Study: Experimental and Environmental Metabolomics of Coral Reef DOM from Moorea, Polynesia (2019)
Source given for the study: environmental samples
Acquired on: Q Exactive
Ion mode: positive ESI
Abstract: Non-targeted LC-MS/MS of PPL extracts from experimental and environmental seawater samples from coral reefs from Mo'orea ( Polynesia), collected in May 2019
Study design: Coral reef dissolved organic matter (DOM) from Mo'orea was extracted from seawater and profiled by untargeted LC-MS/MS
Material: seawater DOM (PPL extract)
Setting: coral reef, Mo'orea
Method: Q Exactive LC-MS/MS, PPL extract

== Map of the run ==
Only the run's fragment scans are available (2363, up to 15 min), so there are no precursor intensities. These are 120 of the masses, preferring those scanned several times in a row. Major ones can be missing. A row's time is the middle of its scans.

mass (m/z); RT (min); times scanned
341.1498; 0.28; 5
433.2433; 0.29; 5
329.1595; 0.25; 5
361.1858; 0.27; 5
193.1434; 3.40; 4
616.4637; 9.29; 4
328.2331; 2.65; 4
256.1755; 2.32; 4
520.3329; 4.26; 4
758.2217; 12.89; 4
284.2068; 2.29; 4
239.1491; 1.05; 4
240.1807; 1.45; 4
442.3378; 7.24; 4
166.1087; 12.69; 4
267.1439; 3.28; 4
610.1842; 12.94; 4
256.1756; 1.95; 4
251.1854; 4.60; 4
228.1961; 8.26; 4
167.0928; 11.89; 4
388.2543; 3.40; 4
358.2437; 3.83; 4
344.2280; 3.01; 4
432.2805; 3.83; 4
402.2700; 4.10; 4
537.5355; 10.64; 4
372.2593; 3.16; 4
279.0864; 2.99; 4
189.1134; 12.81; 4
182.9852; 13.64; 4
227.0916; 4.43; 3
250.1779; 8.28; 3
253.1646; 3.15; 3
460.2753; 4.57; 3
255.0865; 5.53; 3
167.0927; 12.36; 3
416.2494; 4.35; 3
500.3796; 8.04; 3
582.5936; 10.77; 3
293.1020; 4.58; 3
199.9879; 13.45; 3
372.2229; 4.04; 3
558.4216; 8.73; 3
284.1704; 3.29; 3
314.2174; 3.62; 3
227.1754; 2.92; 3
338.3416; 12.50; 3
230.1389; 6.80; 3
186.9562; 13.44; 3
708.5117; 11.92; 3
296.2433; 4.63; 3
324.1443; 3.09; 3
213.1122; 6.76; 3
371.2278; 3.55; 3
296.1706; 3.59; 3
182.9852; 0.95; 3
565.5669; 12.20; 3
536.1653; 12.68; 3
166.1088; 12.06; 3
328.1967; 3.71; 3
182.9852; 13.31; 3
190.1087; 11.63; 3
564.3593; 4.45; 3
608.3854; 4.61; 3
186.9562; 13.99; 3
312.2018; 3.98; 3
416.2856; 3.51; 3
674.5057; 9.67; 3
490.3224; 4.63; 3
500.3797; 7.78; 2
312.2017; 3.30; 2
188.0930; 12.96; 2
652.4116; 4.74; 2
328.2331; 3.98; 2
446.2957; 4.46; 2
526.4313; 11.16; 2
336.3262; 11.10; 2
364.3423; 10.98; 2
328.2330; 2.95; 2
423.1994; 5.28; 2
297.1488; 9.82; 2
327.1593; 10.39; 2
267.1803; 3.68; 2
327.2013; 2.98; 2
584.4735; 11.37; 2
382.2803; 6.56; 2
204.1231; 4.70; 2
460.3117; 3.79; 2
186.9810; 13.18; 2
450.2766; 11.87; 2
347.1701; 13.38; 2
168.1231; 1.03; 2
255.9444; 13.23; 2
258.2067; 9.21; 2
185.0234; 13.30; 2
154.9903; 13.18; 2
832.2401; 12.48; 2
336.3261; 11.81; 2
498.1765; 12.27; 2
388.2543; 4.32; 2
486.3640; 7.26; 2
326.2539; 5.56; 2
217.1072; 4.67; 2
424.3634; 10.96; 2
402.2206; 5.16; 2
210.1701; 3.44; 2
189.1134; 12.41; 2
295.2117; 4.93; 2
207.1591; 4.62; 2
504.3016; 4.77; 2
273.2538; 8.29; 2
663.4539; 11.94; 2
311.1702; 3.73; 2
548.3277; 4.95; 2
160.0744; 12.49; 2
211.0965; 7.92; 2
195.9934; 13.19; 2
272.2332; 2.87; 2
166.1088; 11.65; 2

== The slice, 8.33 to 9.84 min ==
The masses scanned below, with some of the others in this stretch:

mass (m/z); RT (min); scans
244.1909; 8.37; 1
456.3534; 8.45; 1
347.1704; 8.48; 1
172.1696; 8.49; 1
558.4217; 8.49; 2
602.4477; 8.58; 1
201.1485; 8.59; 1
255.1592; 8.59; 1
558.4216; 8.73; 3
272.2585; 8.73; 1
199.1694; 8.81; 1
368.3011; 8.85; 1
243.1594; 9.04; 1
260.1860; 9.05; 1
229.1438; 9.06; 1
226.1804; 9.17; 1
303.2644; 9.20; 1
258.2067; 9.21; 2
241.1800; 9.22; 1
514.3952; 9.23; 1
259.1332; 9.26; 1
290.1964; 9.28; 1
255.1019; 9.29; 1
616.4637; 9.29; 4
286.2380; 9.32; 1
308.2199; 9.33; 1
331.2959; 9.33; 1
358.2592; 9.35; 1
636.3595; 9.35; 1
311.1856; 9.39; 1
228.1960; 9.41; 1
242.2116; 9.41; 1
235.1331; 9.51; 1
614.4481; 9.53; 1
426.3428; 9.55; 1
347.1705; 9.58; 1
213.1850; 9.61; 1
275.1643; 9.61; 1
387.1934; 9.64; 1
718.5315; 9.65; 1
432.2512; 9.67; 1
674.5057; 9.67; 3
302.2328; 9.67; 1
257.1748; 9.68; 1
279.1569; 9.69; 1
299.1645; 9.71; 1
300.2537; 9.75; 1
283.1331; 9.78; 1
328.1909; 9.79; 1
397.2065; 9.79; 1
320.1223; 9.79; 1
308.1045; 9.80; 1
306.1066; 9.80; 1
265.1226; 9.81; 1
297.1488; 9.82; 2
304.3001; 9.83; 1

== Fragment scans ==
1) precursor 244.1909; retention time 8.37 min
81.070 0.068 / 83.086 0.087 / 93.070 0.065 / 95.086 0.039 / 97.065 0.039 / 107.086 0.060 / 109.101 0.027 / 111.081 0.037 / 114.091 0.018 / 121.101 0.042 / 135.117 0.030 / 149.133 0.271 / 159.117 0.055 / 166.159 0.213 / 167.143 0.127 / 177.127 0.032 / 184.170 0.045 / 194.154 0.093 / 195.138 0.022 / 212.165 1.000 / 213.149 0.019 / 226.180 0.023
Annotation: C13H26NO3+; most likely C13H25NO3 as [M+H]+. No structure assigned. Estimated probability 1.00. Likely class: Fatty Acyls.
Annotated peaks: 212.165: C12H22NO2+ loss of CH4O; 194.154: C12H20NO+; 184.170: C11H22NO+ loss of C2H4O2; 167.143: C11H19O+ loss of C2H7NO2; 166.159: C11H20N+ loss of C2H6O3; 159.117: C12H15+; 149.133: C11H17+; 121.101: C9H13+; 107.086: C8H11+; 93.070: C7H9+; 83.086: C6H11+; 81.070: C6H9+

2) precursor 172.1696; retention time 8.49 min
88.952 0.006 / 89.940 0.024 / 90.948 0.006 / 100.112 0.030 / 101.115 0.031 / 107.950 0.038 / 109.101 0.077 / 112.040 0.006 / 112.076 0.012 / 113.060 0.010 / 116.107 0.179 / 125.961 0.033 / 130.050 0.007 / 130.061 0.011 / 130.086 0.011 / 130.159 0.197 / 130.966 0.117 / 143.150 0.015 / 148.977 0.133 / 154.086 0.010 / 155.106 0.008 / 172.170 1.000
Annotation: C10H22NO+; most likely C10H21NO as [M+H]+. No structure assigned. Estimated probability 0.96.
Chance of each structure for C10H21NO [M+H]+: N,N-Dibutylacetamide, CCCCN(CCCC)C(C)=O (0.12); something else (0.88)
Annotated peaks: 172.170: precursor; 130.159: C8H20N+ loss of C2H2O; 116.107: C6H14NO+ loss of C4H8; 109.101: C8H13+; 100.112: C6H14N+ loss of C4H8O

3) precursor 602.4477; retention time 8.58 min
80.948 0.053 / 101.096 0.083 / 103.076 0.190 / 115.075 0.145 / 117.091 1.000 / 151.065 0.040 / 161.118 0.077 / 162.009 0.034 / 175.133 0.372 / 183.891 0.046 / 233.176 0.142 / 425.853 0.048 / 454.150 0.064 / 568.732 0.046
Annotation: C29H64NO11+; most likely C29H60O11 as [M+NH4]+. No structure assigned. Estimated probability 0.88.
Chance of each structure for C29H60O11 [M+NH4]+: CC(O)COC(C)COC(C)COC(C)COC(C)COC(C)COC(C)COC(C)COC(C)COCCO (in silico) (0.13); CC(CO)OCC(C)OCC(C)OCC(C)OCC(C)OCC(C)OCC(C)OCC(C)OCC(C)OCCO (in silico) (0.07); CCOCC(O)COC(C)COC(C)COC(C)COC(C)COC(C)COC(C)COC(C)COC(C)CO (0.06); something else (0.74)
Annotated peaks: 233.176: C12H25O4+; 175.133: C9H19O3+; 161.118: C8H17O3+; 117.091: C6H13O2+; 115.075: C6H11O2+; 103.076: C5H11O2+; 101.096: C6H13O+

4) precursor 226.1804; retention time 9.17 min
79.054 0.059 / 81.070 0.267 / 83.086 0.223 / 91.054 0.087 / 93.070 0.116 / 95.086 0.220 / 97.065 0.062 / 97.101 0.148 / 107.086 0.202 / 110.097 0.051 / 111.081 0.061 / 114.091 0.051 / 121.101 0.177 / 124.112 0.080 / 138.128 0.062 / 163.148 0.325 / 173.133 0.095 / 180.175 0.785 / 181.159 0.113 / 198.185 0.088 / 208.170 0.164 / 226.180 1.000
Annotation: Level 3: related to the [M+H-H2O]+ ion of Brassylic acid, O=C(O)CCCCCCCCCCCC(=O)O, with +HN -O (-0.9840 Da). That gives C13H24NO2+. Most simply O replaced by NH (such as acid to amide), position undetermined. The link is tentative.
Annotated peaks: 226.180: precursor; 208.170: C13H22NO+ loss of H2O; 181.159: C12H21O+ loss of CH3NO; 180.175: C12H22N+ loss of CH2O2; 173.133: C13H17+ loss of 2 H2O + NH3; 163.148: C12H19+ loss of CH5NO2; 138.128: C9H16N+ loss of C4H8O2; 124.112: C8H14N+; 121.101: C9H13+; 114.091: C6H12NO+; 111.081: C7H11O+; 110.097: C7H12N+; 107.086: C8H11+; 97.101: C7H13+; 97.065: C6H9O+; 95.086: C7H11+; 93.070: C7H9+; 91.054: C7H7+; 83.086: C6H11+; 81.070: C6H9+; 79.054: C6H7+

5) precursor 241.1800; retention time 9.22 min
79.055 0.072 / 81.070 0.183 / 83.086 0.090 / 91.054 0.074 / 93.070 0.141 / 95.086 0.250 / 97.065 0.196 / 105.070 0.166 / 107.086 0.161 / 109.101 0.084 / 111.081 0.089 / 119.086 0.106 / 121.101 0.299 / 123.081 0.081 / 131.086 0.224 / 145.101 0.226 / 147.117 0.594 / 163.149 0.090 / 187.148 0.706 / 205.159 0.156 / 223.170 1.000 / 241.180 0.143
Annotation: Ion formula C14H25O3+; adduct and structure open. Estimated probability 0.99.
Annotated peaks: 241.180: precursor; 223.170: C14H23O2+ loss of H2O; 205.159: C14H21O+ loss of 2 H2O; 187.148: C14H19+ loss of 3 H2O; 163.149: C12H19+ loss of C2H6O3; 147.117: C11H15+; 145.101: C11H13+; 131.086: C10H11+; 123.081: C8H11O+; 121.101: C9H13+; 119.086: C9H11+; 111.081: C7H11O+; 109.101: C8H13+; 107.086: C8H11+; 105.070: C8H9+; 97.065: C6H9O+; 95.086: C7H11+; 93.070: C7H9+; 91.054: C7H7+; 83.086: C6H11+; 81.070: C6H9+; 79.055: C6H7+

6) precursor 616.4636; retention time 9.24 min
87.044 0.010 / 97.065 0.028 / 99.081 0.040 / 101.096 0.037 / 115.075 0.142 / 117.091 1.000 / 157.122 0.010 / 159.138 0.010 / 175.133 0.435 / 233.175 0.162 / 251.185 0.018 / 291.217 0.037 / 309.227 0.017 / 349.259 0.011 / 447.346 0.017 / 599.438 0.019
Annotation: [M+NH4]+ of C30H62O11: PPG (10), CC(O)COC(C)COC(C)COC(C)COC(C)COC(C)COC(C)COC(C)COC(C)COC(C)CO, or an isomer much like it. Estimated probability 0.95. Likely class: Organooxygen compounds.
Chance of each structure for C30H62O11 [M+NH4]+: PPG (10), CC(O)COC(C)COC(C)COC(C)COC(C)COC(C)COC(C)COC(C)COC(C)COC(C)CO (0.48); CC(O)COC(C)COC(C)COC(C)COC(C)COCC(C)OCC(C)OCC(C)OCC(C)OCC(C)O (0.10); something else (0.42)
Annotated peaks: 233.175: C12H25O4+; 175.133: C9H19O3+; 117.091: C6H13O2+; 115.075: C6H11O2+

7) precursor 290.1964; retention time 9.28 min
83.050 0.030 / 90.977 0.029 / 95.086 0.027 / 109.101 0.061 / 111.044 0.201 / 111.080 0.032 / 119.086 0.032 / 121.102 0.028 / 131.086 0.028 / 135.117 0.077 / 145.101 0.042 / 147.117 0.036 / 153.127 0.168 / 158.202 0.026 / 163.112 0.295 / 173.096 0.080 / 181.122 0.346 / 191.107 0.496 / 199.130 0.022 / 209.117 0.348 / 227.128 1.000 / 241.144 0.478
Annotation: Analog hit: 4-Oxododecanedioic acid | O=C(O)CCCCCCCC(=O)CCC(=O)O | [M+NH4]+ | delta +28.0313 | +C2H4. Formula C14H24O5, [M+NH4]+. The scaffold is a hypothesis.
Annotated peaks: 227.128: C12H19O4+; 209.117: C12H17O3+; 191.107: C12H15O2+; 181.122: C11H17O2+; 173.096: C12H13O+; 163.112: C11H15O+; 153.127: C10H17O+; 147.117: C11H15+; 145.101: C11H13+; 135.117: C10H15+; 121.102: C9H13+; 119.086: C9H11+; 111.080: C7H11O+; 111.044: C6H7O2+; 109.101: C8H13+; 95.086: C7H11+; 83.050: C5H7O+

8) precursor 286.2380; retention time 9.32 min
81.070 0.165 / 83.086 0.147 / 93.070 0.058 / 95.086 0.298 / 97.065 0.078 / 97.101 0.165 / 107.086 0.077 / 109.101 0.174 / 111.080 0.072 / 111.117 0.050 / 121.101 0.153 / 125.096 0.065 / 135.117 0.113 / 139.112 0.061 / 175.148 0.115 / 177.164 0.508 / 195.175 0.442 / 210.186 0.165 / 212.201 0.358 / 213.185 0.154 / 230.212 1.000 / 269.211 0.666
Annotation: Ion formula C16H32NO3+; adduct and structure open. Estimated probability 0.97.
Annotated peaks: 269.211: C16H29O3+ loss of NH3; 230.212: C13H28NO2+ loss of C3H4O; 213.185: C13H25O2+ loss of C3H7NO; 212.201: C13H26NO+ loss of C3H6O2; 210.186: C13H24NO+ loss of C3H8O2; 195.175: C13H23O+ loss of C3H9NO2; 177.164: C13H21+; 175.148: C13H19+; 139.112: C9H15O+; 135.117: C10H15+; 125.096: C8H13O+; 121.101: C9H13+; 111.117: C8H15+; 111.080: C7H11O+; 109.101: C8H13+; 107.086: C8H11+; 97.101: C7H13+; 97.065: C6H9O+; 95.086: C7H11+; 93.070: C7H9+; 83.086: C6H11+; 81.070: C6H9+

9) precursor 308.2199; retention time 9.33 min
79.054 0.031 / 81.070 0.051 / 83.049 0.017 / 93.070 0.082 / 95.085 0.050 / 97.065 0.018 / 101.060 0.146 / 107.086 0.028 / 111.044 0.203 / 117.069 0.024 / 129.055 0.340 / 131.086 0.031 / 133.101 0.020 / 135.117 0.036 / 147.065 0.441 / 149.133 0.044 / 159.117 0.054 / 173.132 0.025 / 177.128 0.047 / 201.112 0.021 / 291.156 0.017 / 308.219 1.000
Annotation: C16H31NNaO3+; most likely C16H31NO3 as [M+Na]+. No structure assigned. This ion alone may not settle the call. Estimated probability 0.70.
Annotated peaks: 308.219: precursor; 159.117: C12H15+; 149.133: C11H17+; 135.117: C10H15+; 133.101: C10H13+; 131.086: C10H11+; 129.055: C6H9O3+; 117.069: C9H9+; 111.044: C6H7O2+; 107.086: C8H11+; 101.060: C5H9O2+; 97.065: C6H9O+; 95.085: C7H11+; 93.070: C7H9+; 81.070: C6H9+; 79.054: C6H7+

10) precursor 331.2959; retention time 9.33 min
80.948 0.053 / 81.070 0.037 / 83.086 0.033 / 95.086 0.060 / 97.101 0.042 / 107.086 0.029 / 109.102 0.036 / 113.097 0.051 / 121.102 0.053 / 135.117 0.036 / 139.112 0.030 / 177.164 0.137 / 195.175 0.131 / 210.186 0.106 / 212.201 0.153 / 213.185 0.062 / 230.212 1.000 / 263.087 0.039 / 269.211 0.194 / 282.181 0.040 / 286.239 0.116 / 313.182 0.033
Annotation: Neutral losses: C2H7N to 286.239. Fragments with one fitting formula: 113.097 C7H13O+, 95.086 C7H11+. Candidate ion formulas, none certain: C18H39N2O3+, score 0.44.

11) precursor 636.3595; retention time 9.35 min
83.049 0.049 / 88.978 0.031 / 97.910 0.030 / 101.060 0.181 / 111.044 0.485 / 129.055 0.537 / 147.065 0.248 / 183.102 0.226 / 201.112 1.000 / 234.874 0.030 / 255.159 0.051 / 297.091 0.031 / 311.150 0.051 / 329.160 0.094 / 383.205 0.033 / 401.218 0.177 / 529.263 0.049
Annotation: C30H54NO13+; most likely C30H50O13 as [M+NH4]+. No structure assigned. Estimated probability 0.95.
Chance of each structure for C30H50O13 [M+NH4]+: O=C(O)CCCCC(=O)OCCCCOC(=O)CCCCC(=O)OCCCCOC(=O)CCCCC(=O)OCCCCO (in silico) (0.19); something else (0.81)
Annotated peaks: 401.218: C20H33O8+; 329.160: C16H25O7+; 255.159: C14H23O4+; 201.112: C10H17O4+; 183.102: C10H15O3+; 147.065: C6H11O4+; 129.055: C6H9O3+; 111.044: C6H7O2+; 101.060: C5H9O2+; 83.049: C5H7O+

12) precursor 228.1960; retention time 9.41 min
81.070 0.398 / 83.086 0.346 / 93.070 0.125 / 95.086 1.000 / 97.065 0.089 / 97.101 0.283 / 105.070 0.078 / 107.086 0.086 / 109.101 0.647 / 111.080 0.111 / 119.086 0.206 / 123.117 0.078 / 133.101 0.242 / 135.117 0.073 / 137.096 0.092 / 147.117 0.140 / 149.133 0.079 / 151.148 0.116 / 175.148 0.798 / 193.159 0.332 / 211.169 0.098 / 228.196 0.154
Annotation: Ion formula C13H26NO2+; adduct and structure open. Estimated probability 1.00. Likely class: Fatty Acyls.
Annotated peaks: 228.196: precursor; 211.169: C13H23O2+ loss of NH3; 193.159: C13H21O+ loss of H2O + NH3; 175.148: C13H19+ loss of 2 H2O + NH3; 151.148: C11H19+ loss of C2H7NO2; 149.133: C11H17+; 147.117: C11H15+; 135.117: C10H15+; 133.101: C10H13+; 123.117: C9H15+; 119.086: C9H11+; 111.080: C7H11O+; 109.101: C8H13+; 107.086: C8H11+; 105.070: C8H9+; 97.101: C7H13+; 97.065: C6H9O+; 95.086: C7H11+; 93.070: C7H9+; 83.086: C6H11+; 81.070: C6H9+

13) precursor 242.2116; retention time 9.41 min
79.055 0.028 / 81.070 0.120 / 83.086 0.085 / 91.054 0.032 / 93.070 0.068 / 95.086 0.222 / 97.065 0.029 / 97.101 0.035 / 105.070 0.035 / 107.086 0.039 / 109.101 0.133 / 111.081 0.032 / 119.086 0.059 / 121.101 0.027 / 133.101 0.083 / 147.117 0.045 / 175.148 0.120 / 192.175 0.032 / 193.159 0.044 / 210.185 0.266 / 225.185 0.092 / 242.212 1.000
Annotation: Ion formula C14H28NO2+; adduct and structure open. Estimated probability 1.00.
Annotated peaks: 242.212: precursor; 225.185: C14H25O2+ loss of NH3; 210.185: C13H24NO+ loss of CH4O; 193.159: C13H21O+; 192.175: C13H22N+; 175.148: C13H19+; 147.117: C11H15+; 133.101: C10H13+; 121.101: C9H13+; 119.086: C9H11+; 111.081: C7H11O+; 109.101: C8H13+; 107.086: C8H11+; 105.070: C8H9+; 97.101: C7H13+; 97.065: C6H9O+; 95.086: C7H11+; 93.070: C7H9+; 91.054: C7H7+; 83.086: C6H11+; 81.070: C6H9+; 79.055: C6H7+

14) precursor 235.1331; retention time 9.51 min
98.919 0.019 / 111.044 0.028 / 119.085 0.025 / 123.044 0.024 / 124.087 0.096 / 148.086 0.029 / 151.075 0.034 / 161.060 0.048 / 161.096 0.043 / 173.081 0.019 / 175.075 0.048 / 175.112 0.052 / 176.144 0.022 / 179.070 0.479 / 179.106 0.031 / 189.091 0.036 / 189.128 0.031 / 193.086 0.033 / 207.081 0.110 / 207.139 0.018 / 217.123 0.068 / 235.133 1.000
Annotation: Ion formula C14H19O3+; adduct and structure open. Estimated probability 0.98.
Annotated peaks: 235.133: precursor; 217.123: C14H17O2+ loss of H2O; 193.086: C11H13O3+ loss of C3H6; 189.128: C13H17O+ loss of CH2O2; 189.091: C12H13O2+ loss of C2H6O; 179.106: C11H15O2+ loss of C3H4O; 179.070: C10H11O3+ loss of C4H8; 175.112: C12H15O+ loss of C2H4O2; 175.075: C11H11O2+ loss of C3H8O; 161.096: C11H13O+ loss of C3H6O2; 161.060: C10H9O2+ loss of C4H10O; 151.075: C9H11O2+ loss of C5H8O; 123.044: C7H7O2+; 119.085: C9H11+; 111.044: C6H7O2+

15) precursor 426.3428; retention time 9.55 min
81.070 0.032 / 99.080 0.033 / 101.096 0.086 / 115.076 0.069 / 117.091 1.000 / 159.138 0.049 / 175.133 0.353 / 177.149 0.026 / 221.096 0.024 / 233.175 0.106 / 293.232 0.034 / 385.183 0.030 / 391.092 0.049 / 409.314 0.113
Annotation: C21H48NO7+; most likely C21H44O7 as [M+NH4]+. No structure assigned. Estimated probability 0.99. Likely class: Organooxygen compounds.
Chance of each structure for C21H44O7 [M+NH4]+: CC(O)COC(C)COC(C)COC(C)COC(C)COC(C)COC(C)C (in silico) (0.14); CC(C)OC(C)COC(C)COC(C)COC(C)COC(C)COC(C)CO (0.06); CCCOCC(C)OCC(C)OCC(C)OCC(C)OCC(C)OCC(C)O (in silico) (0.05); CCCOC(C)COC(C)COC(C)COC(C)COC(C)COC(C)CO (in silico) (0.03); something else (0.72)
Annotated peaks: 233.175: C12H25O4+; 175.133: C9H19O3+; 159.138: C9H19O2+; 117.091: C6H13O2+; 115.076: C6H11O2+; 101.096: C6H13O+

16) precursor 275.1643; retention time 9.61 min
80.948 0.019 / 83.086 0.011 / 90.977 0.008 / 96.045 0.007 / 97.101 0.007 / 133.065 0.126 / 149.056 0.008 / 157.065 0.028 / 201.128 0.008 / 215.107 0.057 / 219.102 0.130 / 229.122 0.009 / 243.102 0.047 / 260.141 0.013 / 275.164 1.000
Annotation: C17H23O3+; most likely C17H22O3 as [M+H]+. No structure assigned. Estimated probability 0.71.
Chance of each structure for C17H22O3 [M+H]+: Podocarpic acid, CC1(C(=O)O)CCCC2(C)c3cc(O)ccc3CCC12 (0.27); something else (0.73)
Annotated peaks: 275.164: precursor; 260.141: C16H20O3+•; 229.122: C15H17O2+ loss of C2H6O; 219.102: C13H15O3+ loss of C4H8; 215.107: C14H15O2+ loss of C3H8O; 201.128: C14H17O+ loss of C3H6O2; 157.065: C11H9O+; 133.065: C9H9O+; 97.101: C7H13+; 83.086: C6H11+

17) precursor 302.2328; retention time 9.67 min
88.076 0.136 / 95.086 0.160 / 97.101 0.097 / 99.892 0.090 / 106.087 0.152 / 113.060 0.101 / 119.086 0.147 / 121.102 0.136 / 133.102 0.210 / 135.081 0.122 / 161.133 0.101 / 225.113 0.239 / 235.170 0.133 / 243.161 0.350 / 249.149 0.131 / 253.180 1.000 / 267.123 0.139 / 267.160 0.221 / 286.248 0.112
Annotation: Tentative composition C16H32NO4+. Estimated probability 0.79.
Chance of each structure for C16H28O4 [M+NH4]+: COC(=O)CCCC1CCCC2(OC(C)C(C)O2)C1C (0.13); something else (0.87)
Annotated peaks: 253.180: C15H25O3+; 235.170: C15H23O2+; 161.133: C12H17+; 135.081: C9H11O+; 133.102: C10H13+; 121.102: C9H13+; 119.086: C9H11+; 113.060: C6H9O2+; 106.087: C4H12NO2+; 97.101: C7H13+; 95.086: C7H11+; 88.076: C4H10NO+

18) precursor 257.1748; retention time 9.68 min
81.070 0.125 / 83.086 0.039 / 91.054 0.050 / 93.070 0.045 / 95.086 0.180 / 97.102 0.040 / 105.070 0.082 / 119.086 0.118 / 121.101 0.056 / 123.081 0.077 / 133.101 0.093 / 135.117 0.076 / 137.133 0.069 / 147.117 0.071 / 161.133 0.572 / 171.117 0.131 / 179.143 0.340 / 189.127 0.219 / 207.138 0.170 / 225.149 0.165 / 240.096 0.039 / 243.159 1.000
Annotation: Ion formula C14H25O4+; adduct and structure open. Estimated probability 1.00.
Annotated peaks: 243.159: C13H23O4+ loss of CH2; 225.149: C13H21O3+ loss of CH4O; 207.138: C13H19O2+; 189.127: C13H17O+; 179.143: C12H19O+ loss of C2H6O3; 171.117: C13H15+; 161.133: C12H17+; 147.117: C11H15+; 137.133: C10H17+; 135.117: C10H15+; 133.101: C10H13+; 123.081: C8H11O+; 121.101: C9H13+; 119.086: C9H11+; 105.070: C8H9+; 95.086: C7H11+; 93.070: C7H9+; 91.054: C7H7+; 81.070: C6H9+

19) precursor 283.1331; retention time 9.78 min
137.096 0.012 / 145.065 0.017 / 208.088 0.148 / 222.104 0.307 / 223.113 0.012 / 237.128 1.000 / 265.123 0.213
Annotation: C18H19O3+; most likely C18H18O3 as [M+H]+. No structure assigned. Estimated probability 0.76.
Annotated peaks: 265.123: C18H17O2+ loss of H2O; 237.128: C17H17O+ loss of CH2O2; 222.104: C16H14O+•; 208.088: C15H12O+•

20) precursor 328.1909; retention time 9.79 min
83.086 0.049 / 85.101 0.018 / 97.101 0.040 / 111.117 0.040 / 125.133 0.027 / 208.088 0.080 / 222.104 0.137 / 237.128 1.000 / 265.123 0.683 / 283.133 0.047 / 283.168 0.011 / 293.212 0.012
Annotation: Ion formula C20H26NO3+; adduct and structure open. Estimated probability 1.00.
Annotated peaks: 283.133: C18H19O3+ loss of C2H7N; 265.123: C18H17O2+; 237.128: C17H17O+ loss of C3H9NO2; 222.104: C16H14O+•; 97.101: C7H13+; 83.086: C6H11+

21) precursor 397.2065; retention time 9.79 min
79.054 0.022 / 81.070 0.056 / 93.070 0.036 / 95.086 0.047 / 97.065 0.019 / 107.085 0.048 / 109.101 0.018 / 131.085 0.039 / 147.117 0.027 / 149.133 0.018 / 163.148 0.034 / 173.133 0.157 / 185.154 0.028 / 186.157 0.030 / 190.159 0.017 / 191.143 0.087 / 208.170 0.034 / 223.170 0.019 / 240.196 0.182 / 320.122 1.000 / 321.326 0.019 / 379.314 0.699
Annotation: Fragments with one fitting formula: 173.133 C13H17+, 81.070 C6H9+.

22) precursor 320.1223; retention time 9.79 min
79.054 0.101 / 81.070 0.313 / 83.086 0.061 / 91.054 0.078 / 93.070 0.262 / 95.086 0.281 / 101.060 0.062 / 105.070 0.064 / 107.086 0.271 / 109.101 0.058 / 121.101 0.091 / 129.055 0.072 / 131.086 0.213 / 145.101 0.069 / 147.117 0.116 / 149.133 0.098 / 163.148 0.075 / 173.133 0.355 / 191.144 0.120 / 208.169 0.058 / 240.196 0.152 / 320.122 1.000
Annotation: Fragments with one fitting formula: 131.086 C10H11+, 129.055 C6H9O3+, 109.101 C8H13+, 107.086 C8H11+, 105.070 C8H9+, 101.060 C5H9O2+, 95.086 C7H11+, 93.070 C7H9+, 91.054 C7H7+, 83.086 C6H11+, 81.070 C6H9+, 79.054 C6H7+. Candidate ion formulas, none certain: C18H20ClFNO+, score 0.35.

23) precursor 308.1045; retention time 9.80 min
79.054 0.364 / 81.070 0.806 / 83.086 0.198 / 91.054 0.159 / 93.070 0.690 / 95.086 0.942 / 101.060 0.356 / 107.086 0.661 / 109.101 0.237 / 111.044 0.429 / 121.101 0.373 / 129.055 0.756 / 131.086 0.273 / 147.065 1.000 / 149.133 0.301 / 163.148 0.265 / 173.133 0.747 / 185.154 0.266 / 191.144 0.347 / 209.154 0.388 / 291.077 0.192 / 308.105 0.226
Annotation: Neutral losses: NH3 to 291.077. Candidate ion formulas, none certain: C15H19NO4P+, score 0.74. Top candidate: [M+H]+ of C15H18NO4P. Under C15H19NO4P+: assigned product ions: 191.144 C13H19O+, 173.133 C13H17+, 163.148 C12H19+, 149.133 C11H17+, 131.086 C10H11+, 121.101 C9H13+, 109.101 C8H13+, 107.086 C8H11+, 95.086 C7H11+, 93.070 C7H9+, 91.054 C7H7+, 83.086 C6H11+, 81.070 C6H9+, 79.054 C6H7+.

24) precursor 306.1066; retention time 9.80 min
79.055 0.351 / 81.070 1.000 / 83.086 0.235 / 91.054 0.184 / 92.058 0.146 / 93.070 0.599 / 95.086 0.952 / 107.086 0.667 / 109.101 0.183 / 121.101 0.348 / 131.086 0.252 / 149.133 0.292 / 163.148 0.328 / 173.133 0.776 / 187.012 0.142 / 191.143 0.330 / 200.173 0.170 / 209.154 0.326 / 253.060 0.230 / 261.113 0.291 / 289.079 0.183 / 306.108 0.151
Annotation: C13H25BrNO2+; most likely C13H21BrO2 as [M+NH4]+. No structure assigned. Estimated probability 0.71.
Annotated peaks: 306.108: precursor; 289.079: C13H22BrO2+ loss of NH3; 187.012: C8H12Br+; 163.148: C12H19+; 149.133: C11H17+; 131.086: C10H11+; 121.101: C9H13+; 109.101: C8H13+; 107.086: C8H11+; 95.086: C7H11+; 93.070: C7H9+; 91.054: C7H7+; 83.086: C6H11+; 81.070: C6H9+; 79.055: C6H7+

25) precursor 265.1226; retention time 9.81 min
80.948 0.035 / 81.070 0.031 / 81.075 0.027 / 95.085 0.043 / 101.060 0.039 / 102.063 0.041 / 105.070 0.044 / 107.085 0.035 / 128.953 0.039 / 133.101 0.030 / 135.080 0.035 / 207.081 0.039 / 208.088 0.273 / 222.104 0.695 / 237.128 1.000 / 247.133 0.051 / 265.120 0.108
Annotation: Elutes with scan 19, and together they fit one molecule, C18H18O3, as [M+H]+ there and [M+H-H2O]+ here. That would make the ion C18H17O2+.
Annotated peaks: 265.120: precursor; 237.128: C17H17O+ loss of CO; 222.104: C16H14O+•; 208.088: C15H12O+•; 105.070: C8H9+; 95.085: C7H11+

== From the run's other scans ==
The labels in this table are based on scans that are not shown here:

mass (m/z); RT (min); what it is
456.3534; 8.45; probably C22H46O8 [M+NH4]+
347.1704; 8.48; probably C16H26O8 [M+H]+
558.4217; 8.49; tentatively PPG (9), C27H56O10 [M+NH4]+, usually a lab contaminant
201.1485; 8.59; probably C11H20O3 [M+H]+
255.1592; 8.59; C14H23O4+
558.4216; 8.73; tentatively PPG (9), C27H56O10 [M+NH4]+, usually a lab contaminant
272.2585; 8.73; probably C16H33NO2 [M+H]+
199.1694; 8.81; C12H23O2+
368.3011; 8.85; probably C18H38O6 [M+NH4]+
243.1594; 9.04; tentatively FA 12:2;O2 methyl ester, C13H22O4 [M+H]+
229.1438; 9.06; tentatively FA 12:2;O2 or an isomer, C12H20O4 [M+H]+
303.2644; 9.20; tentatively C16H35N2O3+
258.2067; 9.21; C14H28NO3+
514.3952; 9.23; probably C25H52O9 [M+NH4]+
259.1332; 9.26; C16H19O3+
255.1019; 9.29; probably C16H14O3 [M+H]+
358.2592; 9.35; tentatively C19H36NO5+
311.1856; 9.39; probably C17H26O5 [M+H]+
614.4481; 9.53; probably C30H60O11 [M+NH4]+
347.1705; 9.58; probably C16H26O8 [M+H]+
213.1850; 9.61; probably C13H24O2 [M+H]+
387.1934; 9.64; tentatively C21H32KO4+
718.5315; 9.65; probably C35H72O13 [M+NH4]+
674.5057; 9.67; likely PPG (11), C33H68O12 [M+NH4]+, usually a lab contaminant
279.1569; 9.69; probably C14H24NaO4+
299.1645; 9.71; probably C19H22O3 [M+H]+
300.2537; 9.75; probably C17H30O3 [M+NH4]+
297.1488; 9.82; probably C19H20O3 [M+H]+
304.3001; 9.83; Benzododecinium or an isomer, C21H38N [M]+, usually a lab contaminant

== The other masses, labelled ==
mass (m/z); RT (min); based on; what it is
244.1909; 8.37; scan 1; probably C13H25NO3 [M+H]+
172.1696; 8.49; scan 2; probably C10H21NO [M+H]+
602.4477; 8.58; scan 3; probably C29H60O11 [M+NH4]+
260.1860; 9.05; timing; probably [M+NH4]+ of the molecule that gives 243.1594 (tentatively FA 12:2;O2 methyl ester)
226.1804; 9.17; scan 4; C13H24NO2+
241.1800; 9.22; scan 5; C14H25O3+
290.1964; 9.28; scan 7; probably C14H24O5 [M+NH4]+
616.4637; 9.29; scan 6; PPG (10) or an isomer, C30H62O11 [M+NH4]+, usually a lab contaminant
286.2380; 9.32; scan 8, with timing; probably [M+H]+ of the molecule that gives 308.2199 (C16H31NO3)
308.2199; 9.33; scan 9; probably C16H31NO3 [M+Na]+
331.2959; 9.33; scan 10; unassigned
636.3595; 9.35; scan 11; probably C30H50O13 [M+NH4]+
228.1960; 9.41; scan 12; C13H26NO2+
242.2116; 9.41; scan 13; C14H28NO2+
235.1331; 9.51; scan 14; C14H19O3+
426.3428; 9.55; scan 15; probably C21H44O7 [M+NH4]+
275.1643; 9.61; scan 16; probably C17H22O3 [M+H]+
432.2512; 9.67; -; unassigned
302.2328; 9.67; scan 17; tentatively C16H32NO4+
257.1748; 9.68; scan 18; C14H25O4+
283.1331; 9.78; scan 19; probably C18H18O3 [M+H]+
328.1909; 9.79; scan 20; C20H26NO3+
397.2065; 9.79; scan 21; unassigned
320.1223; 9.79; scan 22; unassigned
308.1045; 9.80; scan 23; unassigned
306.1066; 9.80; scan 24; probably C13H21BrO2 [M+NH4]+
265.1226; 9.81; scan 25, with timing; probably [M+H-H2O]+ of the molecule that gives 283.1331 (C18H18O3)

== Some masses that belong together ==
- At 9.04 min, 2 masses probably come from one molecule, tentatively FA 12:2;O2 methyl ester (C13H22O4): 243.1594 [M+H]+ and 260.1860 [M+NH4]+.
- At 9.33 min, 2 masses probably come from one molecule, C16H31NO3: 308.2199 [M+Na]+ and 286.2380 [M+H]+.
- At 9.78 min, 2 masses probably come from one molecule, C18H18O3: 283.1331 [M+H]+ and 265.1226 [M+H-H2O]+.